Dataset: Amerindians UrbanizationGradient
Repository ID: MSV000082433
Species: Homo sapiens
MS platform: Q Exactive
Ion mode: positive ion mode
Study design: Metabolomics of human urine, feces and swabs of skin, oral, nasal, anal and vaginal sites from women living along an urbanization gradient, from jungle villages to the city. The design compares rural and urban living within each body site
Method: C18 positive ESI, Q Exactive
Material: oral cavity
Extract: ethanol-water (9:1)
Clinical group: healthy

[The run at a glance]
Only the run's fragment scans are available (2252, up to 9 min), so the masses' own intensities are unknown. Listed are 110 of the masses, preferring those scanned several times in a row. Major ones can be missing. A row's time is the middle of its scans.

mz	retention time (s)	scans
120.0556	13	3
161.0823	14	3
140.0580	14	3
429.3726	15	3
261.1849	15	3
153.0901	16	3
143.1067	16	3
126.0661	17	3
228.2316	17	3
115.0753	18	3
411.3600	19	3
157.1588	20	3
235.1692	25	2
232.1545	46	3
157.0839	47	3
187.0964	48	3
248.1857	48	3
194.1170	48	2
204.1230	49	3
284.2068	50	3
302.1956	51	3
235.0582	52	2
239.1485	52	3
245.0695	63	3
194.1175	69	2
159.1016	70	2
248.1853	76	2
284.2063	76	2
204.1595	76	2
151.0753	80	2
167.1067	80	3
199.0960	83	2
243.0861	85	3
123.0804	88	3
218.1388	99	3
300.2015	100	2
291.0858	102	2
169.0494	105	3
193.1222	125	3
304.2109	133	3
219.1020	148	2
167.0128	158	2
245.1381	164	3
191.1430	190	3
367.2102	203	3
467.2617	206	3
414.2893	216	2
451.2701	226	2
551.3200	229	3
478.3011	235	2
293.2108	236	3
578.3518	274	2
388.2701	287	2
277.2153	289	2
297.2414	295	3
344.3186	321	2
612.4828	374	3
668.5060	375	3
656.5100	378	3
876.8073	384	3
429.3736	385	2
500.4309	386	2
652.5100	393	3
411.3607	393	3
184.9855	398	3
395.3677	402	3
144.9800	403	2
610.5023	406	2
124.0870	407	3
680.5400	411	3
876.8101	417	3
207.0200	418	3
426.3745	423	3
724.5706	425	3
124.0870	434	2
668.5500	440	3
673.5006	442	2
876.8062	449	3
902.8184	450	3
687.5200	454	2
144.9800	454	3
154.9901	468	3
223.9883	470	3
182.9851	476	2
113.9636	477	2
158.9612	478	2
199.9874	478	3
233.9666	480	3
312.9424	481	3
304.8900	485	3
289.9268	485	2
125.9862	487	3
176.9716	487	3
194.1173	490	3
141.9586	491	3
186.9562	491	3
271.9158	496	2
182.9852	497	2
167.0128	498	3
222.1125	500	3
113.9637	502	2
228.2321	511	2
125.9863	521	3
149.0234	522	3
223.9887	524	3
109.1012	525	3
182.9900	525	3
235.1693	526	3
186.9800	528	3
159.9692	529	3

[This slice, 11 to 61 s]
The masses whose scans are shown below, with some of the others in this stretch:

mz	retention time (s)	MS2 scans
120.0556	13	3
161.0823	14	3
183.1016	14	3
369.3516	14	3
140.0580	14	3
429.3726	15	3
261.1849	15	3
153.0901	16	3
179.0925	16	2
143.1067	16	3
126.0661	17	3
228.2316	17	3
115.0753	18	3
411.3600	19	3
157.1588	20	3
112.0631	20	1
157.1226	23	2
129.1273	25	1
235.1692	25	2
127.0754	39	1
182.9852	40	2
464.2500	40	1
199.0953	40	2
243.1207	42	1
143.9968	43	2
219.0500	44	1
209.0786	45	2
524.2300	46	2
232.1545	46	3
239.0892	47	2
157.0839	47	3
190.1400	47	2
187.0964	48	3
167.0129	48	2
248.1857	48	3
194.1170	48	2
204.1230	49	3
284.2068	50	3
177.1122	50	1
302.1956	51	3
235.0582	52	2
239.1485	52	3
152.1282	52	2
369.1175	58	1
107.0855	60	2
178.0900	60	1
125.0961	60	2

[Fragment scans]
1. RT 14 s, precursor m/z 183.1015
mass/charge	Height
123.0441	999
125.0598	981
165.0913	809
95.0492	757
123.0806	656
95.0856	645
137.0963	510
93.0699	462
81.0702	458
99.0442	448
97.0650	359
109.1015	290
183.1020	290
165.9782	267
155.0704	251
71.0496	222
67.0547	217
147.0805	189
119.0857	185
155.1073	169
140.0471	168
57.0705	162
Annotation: Composition C10H15O3+; not identified further. (p = 1.00).
Assigned peaks:
- 183.1020: C10H15O3+ (precursor)
- 165.0913: C10H13O2+ (loss of H2O)
- 155.1073: C9H15O2+ (loss of CO)
- 155.0704: C8H11O3+ (loss of C2H4)
- 147.0805: C10H11O+ (loss of 2 H2O)
- 140.0471: C7H8O3+•
- 137.0963: C9H13O+ (loss of CH2O2)
- 125.0598: C7H9O2+ (loss of C3H6O)
- 123.0441: C7H7O2+ (loss of C3H8O)
- 119.0857: C9H11+ (loss of CH2O2 + H2O)
- 109.1015: C8H13+ (loss of C2H2O3)
- 99.0442: C5H7O2+ (loss of C5H8O)
- 97.0650: C6H9O+ (loss of C4H6O2)
- 95.0856: C7H11+ (loss of C3H4O3)
- 95.0492: C6H7O+ (loss of C4H8O2)
- 93.0699: C7H9+ (loss of C3H6O3)
- 81.0702: C6H9+
- 71.0496: C4H7O+
- 67.0547: C5H7+
- 57.0705: C4H9+

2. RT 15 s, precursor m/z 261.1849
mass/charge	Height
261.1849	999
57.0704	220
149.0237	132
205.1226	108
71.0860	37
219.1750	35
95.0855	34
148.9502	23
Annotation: Composition C17H25O2+; not identified further. (p = 0.99).
Assigned peaks:
- 261.1849: C17H25O2+ (precursor)
- 219.1750: C15H23O+ (loss of C2H2O)
- 205.1226: C13H17O2+ (loss of C4H8)
- 95.0855: C7H11+
- 71.0860: C5H11+
- 57.0704: C4H9+
Structure candidates for C17H24O2 [M+H]+, most likely first:
- 1-(3,5-ditert-butyl-4-hydroxyphenyl)prop-2-en-1-one, C=CC(=O)c1cc(C(C)(C)C)c(O)c(C(C)(C)C)c1: 8%
- 6,8-ditert-butyl-3,4-dihydrochromen-2-one, CC(C)(C)c1cc2c(c(C(C)(C)C)c1)OC(=O)CC2: 3%
- CC(=O)c1cc(C(C)(C)C)c(C=O)c(C(C)(C)C)c1 (in silico): 3%
- other: 86%

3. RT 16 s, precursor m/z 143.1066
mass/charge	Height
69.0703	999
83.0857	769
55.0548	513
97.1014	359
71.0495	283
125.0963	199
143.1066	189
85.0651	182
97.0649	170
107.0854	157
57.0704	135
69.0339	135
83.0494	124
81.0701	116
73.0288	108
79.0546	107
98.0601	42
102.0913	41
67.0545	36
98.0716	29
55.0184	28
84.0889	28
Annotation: Ion C8H15O2+, likely [M+H]+ of C8H14O2; structure open. (p = 0.81).
Assigned peaks:
- 143.1066: C8H15O2+ (precursor)
- 107.0854: C8H11+ (loss of 2 H2O)
- 97.1014: C7H13+ (loss of CH2O2)
- 97.0649: C6H9O+ (loss of C2H6O)
- 85.0651: C5H9O+ (loss of C3H6O)
- 83.0857: C6H11+ (loss of C2H4O2)
- 83.0494: C5H7O+ (loss of C3H8O)
- 81.0701: C6H9+ (loss of C2H6O2)
- 79.0546: C6H7+
- 73.0288: C3H5O2+ (loss of C5H10)
- 71.0495: C4H7O+ (loss of C4H8O)
- 69.0703: C5H9+ (loss of C3H6O2)
- 69.0339: C4H5O+ (loss of C4H10O)
- 57.0704: C4H9+ (loss of C4H6O2)
- 55.0548: C4H7+ (loss of C4H8O2)
Structure candidates for C8H14O2 [M+H]+, most likely first:
- CCCC1CCCC(=O)O1: 10%
- other: 90%

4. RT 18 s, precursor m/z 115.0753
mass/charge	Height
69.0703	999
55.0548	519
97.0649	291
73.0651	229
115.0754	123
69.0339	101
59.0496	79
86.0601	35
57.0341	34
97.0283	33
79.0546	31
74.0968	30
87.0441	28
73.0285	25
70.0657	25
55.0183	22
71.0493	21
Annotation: Level 3: related to the [M+H]+ ion of Mevalolactone, CC1(O)CCOC(=O)C1, with -O (-15.9949 Da). Formula C6H10O2, [M+H]+. Likely change: one oxygen fewer (a deoxy form). The formula is firmer than the structure.
Assigned peaks:
- 115.0754: C6H11O2+ (precursor)
- 97.0649: C6H9O+ (loss of H2O)
- 87.0441: C4H7O2+ (loss of C2H4)
- 79.0546: C6H7+ (loss of 2 H2O)
- 73.0651: C4H9O+ (loss of C2H2O)
- 71.0493: C4H7O+ (loss of C2H4O)
- 69.0703: C5H9+ (loss of CH2O2)
- 69.0339: C4H5O+ (loss of C2H6O)
- 59.0496: C3H7O+ (loss of C3H4O)
- 55.0548: C4H7+ (loss of C2H4O2)

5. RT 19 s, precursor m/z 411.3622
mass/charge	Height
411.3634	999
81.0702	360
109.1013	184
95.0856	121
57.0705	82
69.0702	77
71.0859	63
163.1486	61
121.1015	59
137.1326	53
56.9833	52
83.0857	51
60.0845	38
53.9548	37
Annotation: Composition C29H47O+; not identified further. (p = 0.99). Likely class: Steroids and steroid derivatives.
Assigned peaks:
- 411.3634: C29H47O+ (precursor)
- 163.1486: C12H19+
- 137.1326: C10H17+
- 109.1013: C8H13+
- 95.0856: C7H11+
- 83.0857: C6H11+
- 81.0702: C6H9+
- 71.0859: C5H11+
- 69.0702: C5H9+
- 57.0705: C4H9+

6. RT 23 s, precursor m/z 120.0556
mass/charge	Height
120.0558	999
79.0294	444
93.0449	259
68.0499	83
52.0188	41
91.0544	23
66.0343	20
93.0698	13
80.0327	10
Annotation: Composition C6H6N3+; not identified further. (p = 1.00).
Assigned peaks:
- 120.0558: C6H6N3+ (precursor)
- 93.0449: C5H5N2+ (loss of HCN)
- 79.0294: C4H3N2+ (loss of C2H3N)
- 66.0343: C4H4N+ (loss of C2H2N2)
- 52.0188: C3H2N+ (loss of C3H4N2)

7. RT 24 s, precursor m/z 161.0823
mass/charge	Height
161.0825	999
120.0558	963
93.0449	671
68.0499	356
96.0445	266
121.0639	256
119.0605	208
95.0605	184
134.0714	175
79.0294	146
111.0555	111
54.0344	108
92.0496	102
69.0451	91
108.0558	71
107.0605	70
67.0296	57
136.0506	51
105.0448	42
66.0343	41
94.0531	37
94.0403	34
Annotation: Composition C8H9N4+; not identified further. (p = 1.00).
Assigned peaks:
- 161.0825: C8H9N4+ (precursor)
- 134.0714: C7H8N3+ (loss of HCN)
- 121.0639: C6H7N3+•
- 120.0558: C6H6N3+ (loss of C2H3N)
- 119.0605: C7H7N2+ (loss of CH2N2)
- 108.0558: C5H6N3+ (loss of C3H3N)
- 107.0605: C6H7N2+ (loss of C2H2N2)
- 105.0448: C6H5N2+ (loss of C2H4N2)
- 95.0605: C5H7N2+ (loss of C3H2N2)
- 93.0449: C5H5N2+ (loss of C3H4N2)
- 92.0496: C6H6N+ (loss of C2H3N3)
- 79.0294: C4H3N2+ (loss of C4H6N2)
- 69.0451: C3H5N2+ (loss of C5H4N2)
- 68.0499: C4H6N+ (loss of C4H3N3)
- 67.0296: C3H3N2+ (loss of C5H6N2)
- 66.0343: C4H4N+ (loss of C4H5N3)
- 54.0344: C3H4N+

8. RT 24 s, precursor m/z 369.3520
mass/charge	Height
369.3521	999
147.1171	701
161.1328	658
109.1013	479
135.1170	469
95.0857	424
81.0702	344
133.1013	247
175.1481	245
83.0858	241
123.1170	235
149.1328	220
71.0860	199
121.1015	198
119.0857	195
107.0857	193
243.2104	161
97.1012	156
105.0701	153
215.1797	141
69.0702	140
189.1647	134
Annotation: Composition C27H45+; not identified further. (p = 1.00).
Assigned peaks:
- 369.3521: C27H45+ (precursor)
- 243.2104: C18H27+
- 215.1797: C16H23+
- 189.1647: C14H21+
- 175.1481: C13H19+
- 161.1328: C12H17+
- 149.1328: C11H17+
- 147.1171: C11H15+
- 123.1170: C9H15+
- 119.0857: C9H11+
- 109.1013: C8H13+
- 107.0857: C8H11+
- 105.0701: C8H9+
- 97.1012: C7H13+
- 95.0857: C7H11+
- 83.0858: C6H11+
- 81.0702: C6H9+
- 71.0860: C5H11+
- 69.0702: C5H9+

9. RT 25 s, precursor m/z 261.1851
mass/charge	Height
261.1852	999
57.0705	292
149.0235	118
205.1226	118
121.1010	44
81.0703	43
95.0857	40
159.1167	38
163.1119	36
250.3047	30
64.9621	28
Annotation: Composition C17H25O2+; not identified further. (p = 0.99).
Assigned peaks:
- 261.1852: C17H25O2+ (precursor)
- 205.1226: C13H17O2+ (loss of C4H8)
- 163.1119: C11H15O+ (loss of C6H10O)
- 159.1167: C12H15+
- 95.0857: C7H11+
- 81.0703: C6H9+
- 57.0705: C4H9+
Structure candidates for C17H24O2 [M+H]+, most likely first:
- 1-(3,5-ditert-butyl-4-hydroxyphenyl)prop-2-en-1-one, C=CC(=O)c1cc(C(C)(C)C)c(O)c(C(C)(C)C)c1: 8%
- 6,8-ditert-butyl-3,4-dihydrochromen-2-one, CC(C)(C)c1cc2c(c(C(C)(C)C)c1)OC(=O)CC2: 3%
- CC(=O)c1cc(C(C)(C)C)c(C=O)c(C(C)(C)C)c1 (in silico): 3%
- other: 86%

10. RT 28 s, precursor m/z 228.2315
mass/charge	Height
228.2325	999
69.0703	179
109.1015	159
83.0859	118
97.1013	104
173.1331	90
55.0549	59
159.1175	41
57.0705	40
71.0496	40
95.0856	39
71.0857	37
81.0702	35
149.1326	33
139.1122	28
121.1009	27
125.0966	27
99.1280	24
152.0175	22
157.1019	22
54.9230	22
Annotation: Composition C14H30NO+; not identified further. (p = 0.95).
Assigned peaks:
- 228.2325: C14H30NO+ (precursor)
- 109.1015: C8H13+
- 97.1013: C7H13+
- 95.0856: C7H11+
- 83.0859: C6H11+
- 81.0702: C6H9+
- 71.0857: C5H11+
- 71.0496: C4H7O+
- 69.0703: C5H9+
- 57.0705: C4H9+
- 55.0549: C4H7+

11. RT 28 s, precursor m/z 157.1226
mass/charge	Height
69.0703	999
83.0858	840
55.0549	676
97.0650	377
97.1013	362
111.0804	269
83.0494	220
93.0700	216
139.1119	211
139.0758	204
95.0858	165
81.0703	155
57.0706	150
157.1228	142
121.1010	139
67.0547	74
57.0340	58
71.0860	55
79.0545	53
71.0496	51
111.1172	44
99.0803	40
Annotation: Ion C9H17O2+, likely [M+H]+ of C9H16O2; structure open. (p = 0.97).
Assigned peaks:
- 157.1228: C9H17O2+ (precursor)
- 139.1119: C9H15O+ (loss of H2O)
- 111.1172: C8H15+ (loss of CH2O2)
- 111.0804: C7H11O+ (loss of C2H6O)
- 97.1013: C7H13+ (loss of C2H4O2)
- 97.0650: C6H9O+ (loss of C3H8O)
- 95.0858: C7H11+ (loss of C2H6O2)
- 93.0700: C7H9+
- 83.0858: C6H11+ (loss of C3H6O2)
- 83.0494: C5H7O+ (loss of C4H10O)
- 81.0703: C6H9+ (loss of C3H8O2)
- 79.0545: C6H7+
- 71.0860: C5H11+ (loss of C4H6O2)
- 71.0496: C4H7O+ (loss of C5H10O)
- 69.0703: C5H9+ (loss of C4H8O2)
- 67.0547: C5H7+ (loss of C4H10O2)
- 57.0706: C4H9+
- 57.0340: C3H5O+
- 55.0549: C4H7+
Structure candidates for C9H16O2 [M+H]+, most likely first:
- Hept-trans-2-en-1-yl acetate, CCCCC=CCOC(C)=O: 7%
- hex-2-en-1-yl propanoate, CCCC=CCOC(=O)CC: 6%
- Delta-nonalactone, CCCCC1CCCC(=O)O1: 4%
- Allyl hexanoate, C=CCOC(=O)CCCCC: 3%
- other: 80%

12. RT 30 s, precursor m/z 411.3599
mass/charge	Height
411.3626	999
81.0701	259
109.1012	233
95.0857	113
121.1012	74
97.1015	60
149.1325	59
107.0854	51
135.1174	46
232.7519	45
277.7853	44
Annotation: Composition C29H47O+; not identified further. (p = 1.00).
Assigned peaks:
- 411.3626: C29H47O+ (precursor)
- 149.1325: C11H17+
- 109.1012: C8H13+
- 107.0854: C8H11+
- 97.1015: C7H13+
- 95.0857: C7H11+
- 81.0701: C6H9+
Structure candidates for C29H46O [M+H]+, most likely first:
- Stigmasta-3,5-dien-7-one, CCC(CCC(C)C1CCC2C3C(=O)C=C4C=CCCC4(C)C3CCC12C)C(C)C: 14%
- CCC(CCC(C)C1CCC2C3CC(=O)C4=CC=CCC4(C)C3CCC12C)C(C)C: 4%
- Stigmasta-4,6-dien-3-one, CCC(CCC(C)C1CCC2C3C=CC4=CC(=O)CCC4(C)C3CCC12C)C(C)C: 3%
- other: 79%

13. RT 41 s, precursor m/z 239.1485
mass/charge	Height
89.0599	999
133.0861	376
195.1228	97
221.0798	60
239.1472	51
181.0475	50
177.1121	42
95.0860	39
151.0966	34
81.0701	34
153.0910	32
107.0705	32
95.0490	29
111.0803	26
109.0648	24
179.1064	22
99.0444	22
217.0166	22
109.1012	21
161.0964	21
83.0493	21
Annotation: Composition C10H23O6+; not identified further. May be an in-source fragment. (p = 1.00).
Assigned peaks:
- 239.1472: C10H23O6+ (precursor)
- 195.1228: C8H19O5+ (loss of C2H4O)
- 177.1121: C8H17O4+ (loss of C2H6O2)
- 89.0599: C4H9O2+

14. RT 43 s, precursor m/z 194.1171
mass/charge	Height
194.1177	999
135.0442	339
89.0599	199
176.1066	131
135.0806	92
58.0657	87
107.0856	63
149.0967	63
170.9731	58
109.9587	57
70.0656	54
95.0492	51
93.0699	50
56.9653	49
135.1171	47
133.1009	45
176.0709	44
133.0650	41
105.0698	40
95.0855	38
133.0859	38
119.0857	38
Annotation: Composition C11H16NO2+; not identified further. (p = 0.98).
Assigned peaks:
- 194.1177: C11H16NO2+ (precursor)
- 176.1066: C11H14NO+ (loss of H2O)
- 135.0442: C8H7O2+ (loss of C3H9N)
- 133.0650: C9H9O+ (loss of C2H7NO)
- 119.0857: C9H11+ (loss of C2H5NO2)
- 107.0856: C8H11+ (loss of C3H5NO2)
- 105.0698: C8H9+ (loss of C3H7NO2)
- 95.0855: C7H11+ (loss of C4H5NO2)
- 95.0492: C6H7O+ (loss of C5H9NO)
- 93.0699: C7H9+
- 70.0656: C4H8N+
- 58.0657: C3H8N+

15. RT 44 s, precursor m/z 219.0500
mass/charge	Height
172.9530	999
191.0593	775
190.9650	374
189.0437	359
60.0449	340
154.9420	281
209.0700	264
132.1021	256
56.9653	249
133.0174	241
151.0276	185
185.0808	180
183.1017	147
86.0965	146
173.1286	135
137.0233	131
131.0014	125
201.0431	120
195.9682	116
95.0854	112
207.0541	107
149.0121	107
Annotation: Tentative composition C7H8N4NaO3+. Another ion of the same compound would help confirm this. Some main peaks are unassigned, so the spectrum may be mixed.

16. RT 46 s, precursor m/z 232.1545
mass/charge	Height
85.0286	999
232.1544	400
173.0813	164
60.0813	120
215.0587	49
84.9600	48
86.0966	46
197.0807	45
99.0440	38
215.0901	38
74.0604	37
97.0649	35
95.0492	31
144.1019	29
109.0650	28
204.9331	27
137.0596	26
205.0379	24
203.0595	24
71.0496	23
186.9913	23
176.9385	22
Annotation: Level 3: CAR 4:0 | C11H21NO4 | [M+H]+.
Assigned peaks:
- 232.1544: C11H22NO4+ (precursor)
- 173.0813: C8H13O4+ (loss of C3H9N)
- 86.0966: C5H12N+
- 85.0286: C4H5O2+
- 60.0813: C3H10N+

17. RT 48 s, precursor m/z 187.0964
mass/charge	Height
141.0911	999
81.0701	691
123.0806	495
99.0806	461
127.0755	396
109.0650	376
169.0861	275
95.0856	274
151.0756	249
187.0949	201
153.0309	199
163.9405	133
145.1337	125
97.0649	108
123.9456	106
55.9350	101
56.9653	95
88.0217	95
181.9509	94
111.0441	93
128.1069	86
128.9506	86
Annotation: Composition C9H15O4+; not identified further. (p = 1.00).
Assigned peaks:
- 187.0949: C9H15O4+ (precursor)
- 169.0861: C9H13O3+ (loss of H2O)
- 151.0756: C9H11O2+ (loss of 2 H2O)
- 141.0911: C8H13O2+ (loss of CH2O2)
- 127.0755: C7H11O2+ (loss of C2H4O2)
- 111.0441: C6H7O2+ (loss of C3H8O2)
- 109.0650: C7H9O+ (loss of C2H6O3)
- 99.0806: C6H11O+ (loss of C3H4O3)
- 97.0649: C6H9O+ (loss of C3H6O3)
- 95.0856: C7H11+ (loss of C2H4O4)
- 81.0701: C6H9+

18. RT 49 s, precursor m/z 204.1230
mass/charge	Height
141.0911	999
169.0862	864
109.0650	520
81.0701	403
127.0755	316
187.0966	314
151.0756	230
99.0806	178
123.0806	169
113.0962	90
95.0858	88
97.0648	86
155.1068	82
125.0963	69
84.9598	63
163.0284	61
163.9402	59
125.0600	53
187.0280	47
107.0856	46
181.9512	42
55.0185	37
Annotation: Ion C9H18NO4+, likely [M+NH4]+ of C9H14O4; structure open. (p = 0.92).
Assigned peaks:
- 187.0966: C9H15O4+ (loss of NH3)
- 169.0862: C9H13O3+ (loss of H2O + NH3)
- 151.0756: C9H11O2+ (loss of 2 H2O + NH3)
- 141.0911: C8H13O2+ (loss of CH5NO2)
- 127.0755: C7H11O2+ (loss of C2H7NO2)
- 125.0600: C7H9O2+
- 113.0962: C7H13O+ (loss of C2H5NO3)
- 109.0650: C7H9O+
- 107.0856: C8H11+
- 99.0806: C6H11O+
- 97.0648: C6H9O+
- 95.0858: C7H11+
- 81.0701: C6H9+

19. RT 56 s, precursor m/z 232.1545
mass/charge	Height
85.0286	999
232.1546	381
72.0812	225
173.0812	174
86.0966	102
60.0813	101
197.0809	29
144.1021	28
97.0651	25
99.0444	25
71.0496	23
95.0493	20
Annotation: Level 3: CAR 4:0 | C11H21NO4 | [M+H]+. The spectrum gives chain length, not branching or attachment site.
Assigned peaks:
- 232.1546: C11H22NO4+ (precursor)
- 173.0812: C8H13O4+ (loss of C3H9N)
- 86.0966: C5H12N+
- 85.0286: C4H5O2+
- 72.0812: C4H10N+
- 60.0813: C3H10N+

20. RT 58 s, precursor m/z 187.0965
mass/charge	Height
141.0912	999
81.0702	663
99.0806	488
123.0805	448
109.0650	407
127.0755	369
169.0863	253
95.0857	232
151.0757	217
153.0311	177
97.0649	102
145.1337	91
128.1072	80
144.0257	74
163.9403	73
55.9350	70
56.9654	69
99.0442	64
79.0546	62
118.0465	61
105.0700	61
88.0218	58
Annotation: Appears at about the same time as scan 18, and the two masses fit one molecule, C9H14O4, as [M+NH4]+ there and [M+H]+ here. So this ion is probably C9H15O4+.
Assigned peaks:
- 169.0863: C9H13O3+ (loss of H2O)
- 151.0757: C9H11O2+ (loss of 2 H2O)
- 141.0912: C8H13O2+ (loss of CH2O2)
- 127.0755: C7H11O2+ (loss of C2H4O2)
- 109.0650: C7H9O+ (loss of C2H6O3)
- 105.0700: C8H9+
- 99.0806: C6H11O+ (loss of C3H4O3)
- 99.0442: C5H7O2+ (loss of C4H8O2)
- 97.0649: C6H9O+ (loss of C3H6O3)
- 95.0857: C7H11+ (loss of C2H4O4)
- 81.0702: C6H9+
- 79.0546: C6H7+

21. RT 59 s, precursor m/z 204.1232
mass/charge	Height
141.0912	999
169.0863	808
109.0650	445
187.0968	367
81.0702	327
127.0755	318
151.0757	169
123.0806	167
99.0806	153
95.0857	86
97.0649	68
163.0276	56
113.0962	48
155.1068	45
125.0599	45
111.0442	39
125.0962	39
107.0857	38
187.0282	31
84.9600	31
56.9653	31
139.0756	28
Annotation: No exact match. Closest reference: gamma-Octanolactone, CCCCC1CCC(=O)O1 ([M+NH4]+ 160.1332), shifted by +43.9898 (+CO2). That gives C9H14O4 ([M+NH4]+). Treat the relationship as a lead only.
Assigned peaks:
- 187.0968: C9H15O4+ (loss of NH3)
- 169.0863: C9H13O3+ (loss of H2O + NH3)
- 151.0757: C9H11O2+ (loss of 2 H2O + NH3)
- 141.0912: C8H13O2+ (loss of CH5NO2)
- 127.0755: C7H11O2+ (loss of C2H7NO2)
- 125.0599: C7H9O2+
- 111.0442: C6H7O2+
- 107.0857: C8H11+
- 81.0702: C6H9+

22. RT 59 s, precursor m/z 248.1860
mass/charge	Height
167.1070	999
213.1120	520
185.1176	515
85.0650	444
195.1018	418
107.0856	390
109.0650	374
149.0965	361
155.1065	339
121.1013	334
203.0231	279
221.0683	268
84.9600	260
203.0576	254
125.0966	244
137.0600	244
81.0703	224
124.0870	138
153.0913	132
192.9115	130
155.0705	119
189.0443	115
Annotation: Ion C12H26NO4+, likely [M+NH4]+ of C12H22O4; structure open. (p = 0.91).
Assigned peaks:
- 185.1176: C10H17O3+
- 167.1070: C10H15O2+
- 155.1065: C9H15O2+
- 153.0913: C9H13O2+
- 109.0650: C7H9O+
- 107.0856: C8H11+
- 85.0650: C5H9O+
- 81.0703: C6H9+

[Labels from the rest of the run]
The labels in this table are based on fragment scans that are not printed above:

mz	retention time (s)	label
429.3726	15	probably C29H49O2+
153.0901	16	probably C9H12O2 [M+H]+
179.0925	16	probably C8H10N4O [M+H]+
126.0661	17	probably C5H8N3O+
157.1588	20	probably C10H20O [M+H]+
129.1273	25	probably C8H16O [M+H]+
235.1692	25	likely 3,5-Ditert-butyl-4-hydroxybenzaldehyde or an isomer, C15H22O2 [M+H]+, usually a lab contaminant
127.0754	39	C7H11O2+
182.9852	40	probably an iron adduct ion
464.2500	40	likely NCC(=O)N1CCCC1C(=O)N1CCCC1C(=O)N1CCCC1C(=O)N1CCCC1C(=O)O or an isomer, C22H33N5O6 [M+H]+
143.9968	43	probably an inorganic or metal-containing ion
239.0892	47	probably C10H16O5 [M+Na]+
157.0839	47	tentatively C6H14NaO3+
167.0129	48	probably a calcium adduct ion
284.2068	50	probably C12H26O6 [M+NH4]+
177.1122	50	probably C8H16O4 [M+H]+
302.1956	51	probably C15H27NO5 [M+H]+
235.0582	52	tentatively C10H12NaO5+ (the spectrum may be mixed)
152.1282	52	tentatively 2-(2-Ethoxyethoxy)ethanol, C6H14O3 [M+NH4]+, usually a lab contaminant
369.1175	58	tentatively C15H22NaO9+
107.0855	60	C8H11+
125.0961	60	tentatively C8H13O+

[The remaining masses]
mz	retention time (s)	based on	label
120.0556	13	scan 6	C6H6N3+
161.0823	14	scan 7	C8H9N4+
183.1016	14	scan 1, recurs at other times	C10H15O3+ (perhaps background, or a peak's tail)
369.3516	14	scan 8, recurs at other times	C27H45+ (perhaps background, or a peak's tail)
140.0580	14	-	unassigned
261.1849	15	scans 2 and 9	C17H25O2+
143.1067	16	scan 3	probably C8H14O2 [M+H]+
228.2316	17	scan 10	C14H30NO+
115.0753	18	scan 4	probably C6H10O2 [M+H]+
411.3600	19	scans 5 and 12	C29H47O+
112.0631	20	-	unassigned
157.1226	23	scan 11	probably C9H16O2 [M+H]+
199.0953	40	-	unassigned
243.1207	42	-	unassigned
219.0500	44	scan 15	tentatively C7H8N4NaO3+ (the spectrum may be mixed)
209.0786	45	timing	probably [M+Na]+ of the molecule that gives 204.1230 (C9H14O4)
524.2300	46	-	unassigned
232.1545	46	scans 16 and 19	CAR 4:0, C11H21NO4 [M+H]+
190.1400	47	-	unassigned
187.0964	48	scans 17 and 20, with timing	probably [M+H]+ of the molecule that gives 204.1230 (C9H14O4)
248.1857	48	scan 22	probably C12H22O4 [M+NH4]+
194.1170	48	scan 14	C11H16NO2+
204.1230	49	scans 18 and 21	probably C9H14O4 [M+NH4]+
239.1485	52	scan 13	C10H23O6+
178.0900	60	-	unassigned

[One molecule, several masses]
- At 49 s, 3 masses probably come from one molecule, C9H14O4: 204.1230 [M+NH4]+, 187.0964 [M+H]+ and 209.0786 [M+Na]+.